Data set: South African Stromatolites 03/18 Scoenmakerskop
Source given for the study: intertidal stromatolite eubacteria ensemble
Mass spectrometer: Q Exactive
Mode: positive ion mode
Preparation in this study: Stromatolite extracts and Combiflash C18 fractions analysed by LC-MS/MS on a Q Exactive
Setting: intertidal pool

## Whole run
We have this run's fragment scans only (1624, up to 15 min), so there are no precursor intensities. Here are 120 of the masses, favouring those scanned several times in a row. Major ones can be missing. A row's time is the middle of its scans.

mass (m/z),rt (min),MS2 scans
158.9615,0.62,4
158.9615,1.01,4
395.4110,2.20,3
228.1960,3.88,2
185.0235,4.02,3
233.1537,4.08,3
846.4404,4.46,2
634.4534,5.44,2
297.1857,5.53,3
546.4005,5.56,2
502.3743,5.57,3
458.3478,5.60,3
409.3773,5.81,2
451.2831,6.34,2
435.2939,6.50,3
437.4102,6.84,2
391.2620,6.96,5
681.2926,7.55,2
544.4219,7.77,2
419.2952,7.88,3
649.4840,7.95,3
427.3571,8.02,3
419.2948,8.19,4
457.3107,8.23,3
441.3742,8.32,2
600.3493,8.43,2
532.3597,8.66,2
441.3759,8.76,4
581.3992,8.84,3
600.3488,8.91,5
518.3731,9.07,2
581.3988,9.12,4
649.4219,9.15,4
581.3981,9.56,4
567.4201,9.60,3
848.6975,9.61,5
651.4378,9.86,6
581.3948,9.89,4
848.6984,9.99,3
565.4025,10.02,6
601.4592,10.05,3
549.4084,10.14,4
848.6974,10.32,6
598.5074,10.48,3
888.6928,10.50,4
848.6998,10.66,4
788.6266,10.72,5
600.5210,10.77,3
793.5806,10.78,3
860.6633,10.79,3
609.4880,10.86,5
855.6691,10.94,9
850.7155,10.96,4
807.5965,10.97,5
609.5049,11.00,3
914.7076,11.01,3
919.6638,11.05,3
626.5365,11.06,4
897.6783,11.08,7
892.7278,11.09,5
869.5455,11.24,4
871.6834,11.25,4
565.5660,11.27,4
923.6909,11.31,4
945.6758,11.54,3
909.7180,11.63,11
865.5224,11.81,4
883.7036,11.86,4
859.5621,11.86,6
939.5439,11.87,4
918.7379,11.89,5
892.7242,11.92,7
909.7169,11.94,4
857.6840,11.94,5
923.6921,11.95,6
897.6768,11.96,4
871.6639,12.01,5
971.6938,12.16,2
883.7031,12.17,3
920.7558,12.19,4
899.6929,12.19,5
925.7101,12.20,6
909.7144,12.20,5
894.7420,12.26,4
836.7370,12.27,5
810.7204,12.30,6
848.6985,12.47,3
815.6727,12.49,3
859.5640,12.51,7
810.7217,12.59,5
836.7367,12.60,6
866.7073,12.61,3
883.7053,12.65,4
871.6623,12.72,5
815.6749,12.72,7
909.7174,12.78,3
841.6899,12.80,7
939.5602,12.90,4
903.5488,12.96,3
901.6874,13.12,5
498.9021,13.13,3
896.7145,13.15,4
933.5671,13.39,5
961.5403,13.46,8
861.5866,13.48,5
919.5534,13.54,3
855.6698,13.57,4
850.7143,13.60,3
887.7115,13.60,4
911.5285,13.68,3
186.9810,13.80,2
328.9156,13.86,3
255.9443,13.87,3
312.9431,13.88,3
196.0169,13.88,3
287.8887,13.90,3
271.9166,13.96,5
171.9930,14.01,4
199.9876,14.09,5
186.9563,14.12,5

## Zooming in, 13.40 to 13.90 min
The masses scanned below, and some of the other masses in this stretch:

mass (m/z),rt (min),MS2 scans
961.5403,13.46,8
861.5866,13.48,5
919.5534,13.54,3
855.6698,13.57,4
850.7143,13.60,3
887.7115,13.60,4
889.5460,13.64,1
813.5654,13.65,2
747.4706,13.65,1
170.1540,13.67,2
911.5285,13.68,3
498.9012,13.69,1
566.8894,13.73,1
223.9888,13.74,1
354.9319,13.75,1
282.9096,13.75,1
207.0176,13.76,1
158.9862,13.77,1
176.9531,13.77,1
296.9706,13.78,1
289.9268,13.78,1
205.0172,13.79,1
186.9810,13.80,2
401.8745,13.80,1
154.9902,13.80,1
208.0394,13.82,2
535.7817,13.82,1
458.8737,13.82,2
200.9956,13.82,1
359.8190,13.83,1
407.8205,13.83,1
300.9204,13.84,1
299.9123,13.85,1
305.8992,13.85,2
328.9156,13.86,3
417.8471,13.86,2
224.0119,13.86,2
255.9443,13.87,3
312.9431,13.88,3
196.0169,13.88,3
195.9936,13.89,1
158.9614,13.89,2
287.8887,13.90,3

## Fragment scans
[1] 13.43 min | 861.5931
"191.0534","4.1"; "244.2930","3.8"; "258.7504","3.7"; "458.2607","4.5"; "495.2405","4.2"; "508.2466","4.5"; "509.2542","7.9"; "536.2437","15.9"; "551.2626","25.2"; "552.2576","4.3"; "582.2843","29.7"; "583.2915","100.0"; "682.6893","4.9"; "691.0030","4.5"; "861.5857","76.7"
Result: [M+H]+ of C54H76N4O5; a weak lead is CCc1c(C)c2[nH]c1=Cc1[nH]c3c(c1C)C(=O)C(C(=O)OC)C3=C1NC(=Cc3[nH]c(c(C)c3C)C=2)C(C)C1CCC(=O)OCC=C(C)CCCC(C)CCCC(C)CCCC(C)C or something close to it. Confidence 0.50. Likely class: Tetrapyrroles and derivatives.
Annotated peaks: 495.2405: C30H31N4O3+; 509.2542: C31H33N4O3+; 536.2437: C34H34NO5+; 582.2843: C34H38N4O5+•; 583.2915: C34H39N4O5+; 861.5857: precursor
Structure candidates for C54H76N4O5 [M+H]+, most likely first: 38% CCc1c(C)c2[nH]c1=Cc1[nH]c3c(c1C)C(=O)C(C(=O)OC)C3=C1NC(=Cc3[nH]c(c(C)c3C)C=2)C(C)C1CCC(=O)OCC=C(C)CCCC(C)CCCC(C)CCCC(C)C; 13% C=CC1C2=NC(=C1C)C=C1N=C(C(CCC(=O)OCC=C(C)CCCC(C)CCCC(C)CCCC(C)C)C1C)C1C3N=C(C=C3C(=O)C1C(=O)OC)Cc1[nH]c(c(C)c1CC)C2; 4% C=Cc1c2[nH]c(c1C)C=C1NC(=C3c4[nH]c(c(C)c4C(=O)C3C(O)OC)C=c3[nH]c(cc3CC)=C2)C(CCC(=O)OCC=C(C)CCCC(C)CCCC(C)CCCC(C)C)C1C; 3% CCC1c2cc3cc4c([nH]3)c(c3nc(cc5[nH]c(cc(n2)C1C)c(C(C)=O)c5C)C(C)C3CCC(=O)OCC=C(C)CCCC(C)CCCC(C)CCCC(C)C)C(C(=O)OC)C4; 42% other

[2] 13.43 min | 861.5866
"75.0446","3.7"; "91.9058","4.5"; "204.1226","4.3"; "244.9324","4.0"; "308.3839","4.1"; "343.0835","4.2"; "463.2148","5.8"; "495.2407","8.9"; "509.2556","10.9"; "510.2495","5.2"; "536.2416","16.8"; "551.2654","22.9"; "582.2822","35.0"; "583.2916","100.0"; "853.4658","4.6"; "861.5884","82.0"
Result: [M+H]+ of C54H76N4O5; a weak lead is CCc1c(C)c2[nH]c1=Cc1[nH]c3c(c1C)C(=O)C(C(=O)OC)C3=C1NC(=Cc3[nH]c(c(C)c3C)C=2)C(C)C1CCC(=O)OCC=C(C)CCCC(C)CCCC(C)CCCC(C)C or something close to it. Confidence 0.50. Likely class: Tetrapyrroles and derivatives.
Annotated peaks: 204.1226: C9H18NO4+; 343.0835: C19H11N4O3+; 495.2407: C30H31N4O3+; 509.2556: C31H33N4O3+; 536.2416: C32H32N4O4+•; 551.2654: C33H35N4O4+; 582.2822: C34H38N4O5+•; 583.2916: C34H39N4O5+; 861.5884: precursor
Structure candidates for C54H76N4O5 [M+H]+, most likely first: 38% CCc1c(C)c2[nH]c1=Cc1[nH]c3c(c1C)C(=O)C(C(=O)OC)C3=C1NC(=Cc3[nH]c(c(C)c3C)C=2)C(C)C1CCC(=O)OCC=C(C)CCCC(C)CCCC(C)CCCC(C)C; 13% C=CC1C2=NC(=C1C)C=C1N=C(C(CCC(=O)OCC=C(C)CCCC(C)CCCC(C)CCCC(C)C)C1C)C1C3N=C(C=C3C(=O)C1C(=O)OC)Cc1[nH]c(c(C)c1CC)C2; 4% C=Cc1c2[nH]c(c1C)C=C1NC(=C3c4[nH]c(c(C)c4C(=O)C3C(O)OC)C=c3[nH]c(cc3CC)=C2)C(CCC(=O)OCC=C(C)CCCC(C)CCCC(C)CCCC(C)C)C1C; 3% CCC1c2cc3cc4c([nH]3)c(c3nc(cc5[nH]c(cc(n2)C1C)c(C(C)=O)c5C)C(C)C3CCC(=O)OCC=C(C)CCCC(C)CCCC(C)CCCC(C)C)C(C(=O)OC)C4; 42% other

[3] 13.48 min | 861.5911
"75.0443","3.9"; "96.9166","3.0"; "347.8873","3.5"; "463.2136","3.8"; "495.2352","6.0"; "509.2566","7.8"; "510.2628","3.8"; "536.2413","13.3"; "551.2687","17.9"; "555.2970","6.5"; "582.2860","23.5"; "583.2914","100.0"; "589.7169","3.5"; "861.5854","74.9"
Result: [M+H]+ of C54H76N4O5; a weak lead is CCc1c(C)c2[nH]c1=Cc1[nH]c3c(c1C)C(=O)C(C(=O)OC)C3=C1NC(=Cc3[nH]c(c(C)c3C)C=2)C(C)C1CCC(=O)OCC=C(C)CCCC(C)CCCC(C)CCCC(C)C or something close to it. Confidence 0.50. Likely class: Tetrapyrroles and derivatives.
Annotated peaks: 536.2413: C32H32N4O4+•; 551.2687: C35H37NO5+•; 555.2970: C33H39N4O4+; 582.2860: C34H38N4O5+•; 583.2914: C34H39N4O5+; 861.5854: precursor
Structure candidates for C54H76N4O5 [M+H]+, most likely first: 38% CCc1c(C)c2[nH]c1=Cc1[nH]c3c(c1C)C(=O)C(C(=O)OC)C3=C1NC(=Cc3[nH]c(c(C)c3C)C=2)C(C)C1CCC(=O)OCC=C(C)CCCC(C)CCCC(C)CCCC(C)C; 13% C=CC1C2=NC(=C1C)C=C1N=C(C(CCC(=O)OCC=C(C)CCCC(C)CCCC(C)CCCC(C)C)C1C)C1C3N=C(C=C3C(=O)C1C(=O)OC)Cc1[nH]c(c(C)c1CC)C2; 4% C=Cc1c2[nH]c(c1C)C=C1NC(=C3c4[nH]c(c(C)c4C(=O)C3C(O)OC)C=c3[nH]c(cc3CC)=C2)C(CCC(=O)OCC=C(C)CCCC(C)CCCC(C)CCCC(C)C)C1C; 3% CCC1c2cc3cc4c([nH]3)c(c3nc(cc5[nH]c(cc(n2)C1C)c(C(C)=O)c5C)C(C)C3CCC(=O)OCC=C(C)CCCC(C)CCCC(C)CCCC(C)C)C(C(=O)OC)C4; 42% other

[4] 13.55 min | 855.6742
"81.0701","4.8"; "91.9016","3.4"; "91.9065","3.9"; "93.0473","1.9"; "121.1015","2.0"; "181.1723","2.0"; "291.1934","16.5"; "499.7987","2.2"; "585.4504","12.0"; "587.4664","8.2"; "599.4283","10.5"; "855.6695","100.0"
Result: Low-mass fragments fit 121.1015 C9H13+, 81.0701 C6H9+.

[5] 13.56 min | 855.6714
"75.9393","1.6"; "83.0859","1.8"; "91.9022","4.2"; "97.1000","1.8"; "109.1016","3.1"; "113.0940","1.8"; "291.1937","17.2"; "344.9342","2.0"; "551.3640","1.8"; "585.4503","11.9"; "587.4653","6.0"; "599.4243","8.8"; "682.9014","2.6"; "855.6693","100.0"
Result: Ion formula probably C51H92NaO8+.
Annotated peaks: 83.0859: C6H11+; 109.1016: C8H13+; 291.1937: C16H28NaO3+; 587.4653: C35H64NaO5+; 855.6693: precursor

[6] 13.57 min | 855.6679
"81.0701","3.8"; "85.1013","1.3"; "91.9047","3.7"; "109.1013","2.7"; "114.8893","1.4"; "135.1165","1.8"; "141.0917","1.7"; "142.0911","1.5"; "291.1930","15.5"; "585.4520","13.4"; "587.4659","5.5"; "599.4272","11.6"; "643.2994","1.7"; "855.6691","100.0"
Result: Ion formula probably C51H92NaO8+.
Annotated peaks: 81.0701: C6H9+; 85.1013: C6H13+; 109.1013: C8H13+; 135.1165: C10H15+; 141.0917: C8H13O2+; 291.1930: C16H28NaO3+; 585.4520: C37H61O5+; 599.4272: C35H60NaO6+; 855.6691: precursor

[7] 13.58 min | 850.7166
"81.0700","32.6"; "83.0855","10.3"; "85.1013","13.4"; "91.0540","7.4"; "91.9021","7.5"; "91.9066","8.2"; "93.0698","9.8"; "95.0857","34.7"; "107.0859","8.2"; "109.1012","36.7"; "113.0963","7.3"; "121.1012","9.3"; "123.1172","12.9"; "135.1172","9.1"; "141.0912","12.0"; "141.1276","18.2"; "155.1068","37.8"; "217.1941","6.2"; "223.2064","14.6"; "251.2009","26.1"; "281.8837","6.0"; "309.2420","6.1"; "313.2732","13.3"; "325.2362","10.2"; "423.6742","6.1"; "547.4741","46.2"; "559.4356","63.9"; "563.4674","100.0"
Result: Ion formula probably C51H96NO8+.
Annotated peaks: 81.0700: C6H9+; 83.0855: C6H11+; 85.1013: C6H13+; 91.0540: C7H7+; 93.0698: C7H9+; 95.0857: C7H11+; 107.0859: C8H11+; 109.1012: C8H13+; 113.0963: C7H13O+; 121.1012: C9H13+; 123.1172: C9H15+; 135.1172: C10H15+; 141.0912: C8H13O2+; 141.1276: C9H17O+; 155.1068: C9H15O2+; 223.2064: C15H27O+; 251.2009: C16H27O2+; 309.2420: C19H33O3+; 313.2732: C19H37O3+; 547.4741: C35H63O4+; 563.4674: C35H63O5+

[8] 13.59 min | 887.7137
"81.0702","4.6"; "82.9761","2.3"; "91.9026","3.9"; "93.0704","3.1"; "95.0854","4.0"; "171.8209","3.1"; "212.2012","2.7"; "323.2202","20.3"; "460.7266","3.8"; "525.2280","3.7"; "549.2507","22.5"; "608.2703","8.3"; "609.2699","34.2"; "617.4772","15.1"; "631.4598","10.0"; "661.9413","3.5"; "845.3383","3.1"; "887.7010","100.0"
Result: Low-mass fragments fit 95.0854 C7H11+, 93.0704 C7H9+, 81.0702 C6H9+.

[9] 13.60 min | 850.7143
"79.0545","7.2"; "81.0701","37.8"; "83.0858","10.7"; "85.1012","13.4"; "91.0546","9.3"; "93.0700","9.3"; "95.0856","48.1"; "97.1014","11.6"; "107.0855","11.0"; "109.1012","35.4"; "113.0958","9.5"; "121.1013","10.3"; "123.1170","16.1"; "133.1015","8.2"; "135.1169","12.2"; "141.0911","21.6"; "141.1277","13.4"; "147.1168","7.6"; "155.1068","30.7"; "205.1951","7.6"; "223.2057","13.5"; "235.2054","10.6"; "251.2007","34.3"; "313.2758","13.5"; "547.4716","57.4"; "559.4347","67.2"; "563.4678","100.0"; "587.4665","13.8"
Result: Ion formula probably C51H96NO8+.
Annotated peaks: 79.0545: C6H7+; 81.0701: C6H9+; 83.0858: C6H11+; 85.1012: C6H13+; 91.0546: C7H7+; 93.0700: C7H9+; 95.0856: C7H11+; 97.1014: C7H13+; 107.0855: C8H11+; 109.1012: C8H13+; 113.0958: C7H13O+; 121.1013: C9H13+; 123.1170: C9H15+; 133.1015: C10H13+; 135.1169: C10H15+; 141.0911: C8H13O2+; 141.1277: C9H17O+; 147.1168: C11H15+; 155.1068: C9H15O2+; 205.1951: C15H25+; 223.2057: C15H27O+; 235.2054: C16H27O+; 251.2007: C16H27O2+; 313.2758: C22H35N+•; 547.4716: C35H63O4+; 563.4678: C35H63O5+

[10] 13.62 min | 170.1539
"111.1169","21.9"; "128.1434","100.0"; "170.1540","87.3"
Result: Likely formula C10H19NO ([M+H]+, ion C10H20NO+). Confidence 0.92.
Annotated peaks: 111.1169: C8H15+; 128.1434: C8H18N+; 170.1540: precursor

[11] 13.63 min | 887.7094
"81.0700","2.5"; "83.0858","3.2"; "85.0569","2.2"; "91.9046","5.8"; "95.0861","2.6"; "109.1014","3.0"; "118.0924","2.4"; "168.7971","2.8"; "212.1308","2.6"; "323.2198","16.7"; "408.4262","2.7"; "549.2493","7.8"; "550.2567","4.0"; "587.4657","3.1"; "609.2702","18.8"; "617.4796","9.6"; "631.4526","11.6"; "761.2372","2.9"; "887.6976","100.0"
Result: Low-mass fragments fit 109.1014 C8H13+, 95.0861 C7H11+, 83.0858 C6H11+, 81.0700 C6H9+.

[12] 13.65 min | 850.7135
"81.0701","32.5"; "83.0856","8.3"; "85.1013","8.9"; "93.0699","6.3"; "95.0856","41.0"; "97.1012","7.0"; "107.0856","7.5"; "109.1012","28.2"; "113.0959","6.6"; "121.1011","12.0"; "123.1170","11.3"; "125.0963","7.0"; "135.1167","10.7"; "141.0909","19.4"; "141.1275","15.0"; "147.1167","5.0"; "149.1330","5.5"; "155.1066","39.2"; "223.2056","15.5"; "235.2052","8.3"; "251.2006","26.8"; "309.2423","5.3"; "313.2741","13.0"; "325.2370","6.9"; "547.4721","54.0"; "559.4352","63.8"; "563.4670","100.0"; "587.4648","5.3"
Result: Ion formula probably C51H96NO8+.
Annotated peaks: 81.0701: C6H9+; 83.0856: C6H11+; 85.1013: C6H13+; 93.0699: C7H9+; 95.0856: C7H11+; 97.1012: C7H13+; 107.0856: C8H11+; 109.1012: C8H13+; 113.0959: C7H13O+; 121.1011: C9H13+; 123.1170: C9H15+; 125.0963: C8H13O+; 135.1167: C10H15+; 141.0909: C8H13O2+; 141.1275: C9H17O+; 147.1167: C11H15+; 149.1330: C11H17+; 155.1066: C9H15O2+; 223.2056: C15H27O+; 235.2052: C16H27O+; 251.2006: C16H27O2+; 309.2423: C19H33O3+; 313.2741: C19H37O3+; 325.2370: C19H33O4+; 547.4721: C35H63O4+; 563.4670: C35H63O5+

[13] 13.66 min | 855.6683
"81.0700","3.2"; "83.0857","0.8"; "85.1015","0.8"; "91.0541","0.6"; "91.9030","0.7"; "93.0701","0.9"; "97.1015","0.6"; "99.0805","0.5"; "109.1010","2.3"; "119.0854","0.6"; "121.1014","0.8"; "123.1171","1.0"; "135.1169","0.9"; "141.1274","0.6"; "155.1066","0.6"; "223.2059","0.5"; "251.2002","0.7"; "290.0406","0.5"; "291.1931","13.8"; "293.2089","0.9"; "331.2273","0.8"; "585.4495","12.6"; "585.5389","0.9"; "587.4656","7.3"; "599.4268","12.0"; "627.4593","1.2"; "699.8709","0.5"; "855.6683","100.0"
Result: Ion formula probably C51H92NaO8+.
Annotated peaks: 81.0700: C6H9+; 83.0857: C6H11+; 85.1015: C6H13+; 91.0541: C7H7+; 93.0701: C7H9+; 97.1015: C7H13+; 109.1010: C8H13+; 119.0854: C9H11+; 121.1014: C9H13+; 123.1171: C9H15+; 135.1169: C10H15+; 141.1274: C9H17O+; 155.1066: C9H15O2+; 251.2002: C16H27O2+; 291.1931: C16H28NaO3+; 293.2089: C16H30NaO3+; 331.2273: C21H31O3+; 585.4495: C35H62NaO5+; 599.4268: C35H60NaO6+; 627.4593: C37H64NaO6+; 855.6683: precursor

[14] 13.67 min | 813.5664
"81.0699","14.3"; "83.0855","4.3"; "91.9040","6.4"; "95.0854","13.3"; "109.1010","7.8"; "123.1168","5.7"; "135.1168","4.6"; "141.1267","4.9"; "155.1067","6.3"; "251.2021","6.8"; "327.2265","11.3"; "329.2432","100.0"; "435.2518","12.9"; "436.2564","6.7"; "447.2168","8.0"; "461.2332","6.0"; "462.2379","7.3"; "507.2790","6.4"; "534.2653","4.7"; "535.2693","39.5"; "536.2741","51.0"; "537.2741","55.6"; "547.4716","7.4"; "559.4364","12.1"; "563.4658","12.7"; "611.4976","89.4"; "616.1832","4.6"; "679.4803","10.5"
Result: Low-mass fragments fit 155.1067 C9H15O2+, 123.1168 C9H15+, 109.1010 C8H13+, 95.0854 C7H11+, 81.0699 C6H9+.

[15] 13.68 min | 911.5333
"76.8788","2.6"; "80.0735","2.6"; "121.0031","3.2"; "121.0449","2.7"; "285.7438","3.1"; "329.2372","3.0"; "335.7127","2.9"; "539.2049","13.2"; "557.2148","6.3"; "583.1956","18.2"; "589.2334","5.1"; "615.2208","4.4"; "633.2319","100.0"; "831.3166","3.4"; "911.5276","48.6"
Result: Likely formula C54H72N4O7 ([M+Na]+, ion C54H72N4NaO7+). Confidence 0.75.
Annotated peaks: 557.2148: C32H30N4NaO4+; 583.1956: C33H28N4NaO5+; 615.2208: C34H32N4NaO6+; 633.2319: C34H34N4NaO7+; 911.5276: precursor

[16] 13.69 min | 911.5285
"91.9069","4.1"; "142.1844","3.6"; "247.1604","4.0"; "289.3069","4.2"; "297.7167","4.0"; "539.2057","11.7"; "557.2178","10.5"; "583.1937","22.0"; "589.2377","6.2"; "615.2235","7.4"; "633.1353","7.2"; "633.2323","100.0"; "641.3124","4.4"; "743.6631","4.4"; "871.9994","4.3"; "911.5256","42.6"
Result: Likely formula C54H72N4O7 ([M+Na]+, ion C54H72N4NaO7+). Confidence 0.74.
Annotated peaks: 583.1937: C33H28N4NaO5+; 633.2323: C34H34N4NaO7+; 911.5256: precursor

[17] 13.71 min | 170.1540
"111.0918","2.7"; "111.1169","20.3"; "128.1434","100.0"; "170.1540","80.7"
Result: Likely formula C10H19NO ([M+H]+, ion C10H20NO+). Confidence 0.90.
Annotated peaks: 111.1169: C8H15+; 128.1434: C8H18N+; 170.1540: precursor

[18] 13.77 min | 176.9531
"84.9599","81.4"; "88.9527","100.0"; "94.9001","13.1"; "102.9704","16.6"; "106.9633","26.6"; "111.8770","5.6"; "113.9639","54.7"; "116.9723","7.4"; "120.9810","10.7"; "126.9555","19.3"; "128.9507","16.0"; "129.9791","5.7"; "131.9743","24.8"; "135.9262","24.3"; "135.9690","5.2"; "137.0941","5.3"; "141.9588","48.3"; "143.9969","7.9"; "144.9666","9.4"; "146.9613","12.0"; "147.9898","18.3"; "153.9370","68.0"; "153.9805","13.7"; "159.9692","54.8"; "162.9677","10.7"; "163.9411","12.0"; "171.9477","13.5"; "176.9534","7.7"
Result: Likely inorganic or metal-containing ion. Confidence 0.80.

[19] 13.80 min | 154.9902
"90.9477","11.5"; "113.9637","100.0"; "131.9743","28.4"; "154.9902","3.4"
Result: Likely inorganic or metal-containing ion. Confidence 0.80.

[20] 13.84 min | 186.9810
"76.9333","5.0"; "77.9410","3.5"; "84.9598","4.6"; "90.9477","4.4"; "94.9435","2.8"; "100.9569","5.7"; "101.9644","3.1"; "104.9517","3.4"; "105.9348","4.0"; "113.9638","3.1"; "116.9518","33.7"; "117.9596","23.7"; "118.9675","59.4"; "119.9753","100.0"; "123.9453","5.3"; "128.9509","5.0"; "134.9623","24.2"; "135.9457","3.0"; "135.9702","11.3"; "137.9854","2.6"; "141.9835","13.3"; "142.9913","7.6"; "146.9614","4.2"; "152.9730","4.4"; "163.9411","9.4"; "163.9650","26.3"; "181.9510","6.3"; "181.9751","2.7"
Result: Likely inorganic or metal-containing ion. Confidence 0.80.

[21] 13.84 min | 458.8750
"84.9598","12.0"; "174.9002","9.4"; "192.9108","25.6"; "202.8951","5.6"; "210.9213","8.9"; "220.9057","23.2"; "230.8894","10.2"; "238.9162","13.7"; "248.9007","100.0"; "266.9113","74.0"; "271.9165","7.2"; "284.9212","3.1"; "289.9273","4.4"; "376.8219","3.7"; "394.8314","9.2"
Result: Likely inorganic or metal-containing ion. Confidence 0.80.

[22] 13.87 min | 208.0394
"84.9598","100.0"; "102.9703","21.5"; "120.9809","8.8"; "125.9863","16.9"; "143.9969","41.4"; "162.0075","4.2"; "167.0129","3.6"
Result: Likely calcium adduct ion: CaC7H10N3O2+. Confidence 0.80.

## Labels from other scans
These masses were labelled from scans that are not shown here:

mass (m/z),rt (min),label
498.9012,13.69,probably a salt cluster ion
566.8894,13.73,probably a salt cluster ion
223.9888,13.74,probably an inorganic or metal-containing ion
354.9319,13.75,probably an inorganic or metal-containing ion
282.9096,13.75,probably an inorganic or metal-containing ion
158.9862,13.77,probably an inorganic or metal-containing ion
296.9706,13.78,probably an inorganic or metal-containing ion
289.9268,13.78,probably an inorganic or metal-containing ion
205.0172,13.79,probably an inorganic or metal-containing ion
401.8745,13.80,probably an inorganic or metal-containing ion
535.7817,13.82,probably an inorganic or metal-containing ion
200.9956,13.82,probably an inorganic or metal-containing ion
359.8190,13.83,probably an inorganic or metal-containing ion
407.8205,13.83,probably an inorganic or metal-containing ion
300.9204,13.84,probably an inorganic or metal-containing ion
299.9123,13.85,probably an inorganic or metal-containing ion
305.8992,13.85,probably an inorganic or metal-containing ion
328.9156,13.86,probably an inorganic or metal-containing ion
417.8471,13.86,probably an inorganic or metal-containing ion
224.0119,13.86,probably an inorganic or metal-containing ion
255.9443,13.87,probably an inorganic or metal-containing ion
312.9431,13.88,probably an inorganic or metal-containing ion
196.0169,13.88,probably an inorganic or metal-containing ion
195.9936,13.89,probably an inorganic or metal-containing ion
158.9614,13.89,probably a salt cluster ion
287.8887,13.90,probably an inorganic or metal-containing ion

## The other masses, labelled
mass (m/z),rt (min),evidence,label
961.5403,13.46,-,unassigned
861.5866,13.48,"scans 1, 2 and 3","tentatively CCc1c(C)c2[nH]c1=Cc1[nH]c3c(c1C)C(=O)C(C(=O)OC)C3=C1NC(=Cc3[nH]c(c(C)c3C)C=2)C(C)C1CCC(=O)OCC=C(C)CCCC(C)CCCC(C)CCCC(C)C or an isomer, C54H76N4O5 [M+H]+"
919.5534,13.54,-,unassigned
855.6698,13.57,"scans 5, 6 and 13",tentatively C51H92NaO8+
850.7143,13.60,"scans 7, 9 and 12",tentatively C51H96NO8+
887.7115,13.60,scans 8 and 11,unassigned
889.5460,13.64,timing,probably [M+H]+ of the molecule that gives 911.5285 (C54H72N4O7)
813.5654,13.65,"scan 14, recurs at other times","unassigned (perhaps background, or a peak's tail)"
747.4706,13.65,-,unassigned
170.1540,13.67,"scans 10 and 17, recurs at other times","probably C10H19NO [M+H]+ (perhaps background, or a peak's tail)"
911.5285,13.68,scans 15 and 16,probably C54H72N4O7 [M+Na]+
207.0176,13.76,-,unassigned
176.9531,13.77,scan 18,probably an inorganic or metal-containing ion
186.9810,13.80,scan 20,probably an inorganic or metal-containing ion
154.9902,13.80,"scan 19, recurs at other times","probably an inorganic or metal-containing ion (perhaps background, or a peak's tail)"
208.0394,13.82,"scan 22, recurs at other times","probably a calcium adduct ion (perhaps background, or a peak's tail)"
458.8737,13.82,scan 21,probably an inorganic or metal-containing ion

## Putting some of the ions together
- At 13.68 min, 2 masses probably come from one molecule, C54H72N4O7: 911.5285 [M+Na]+ and 889.5460 [M+H]+.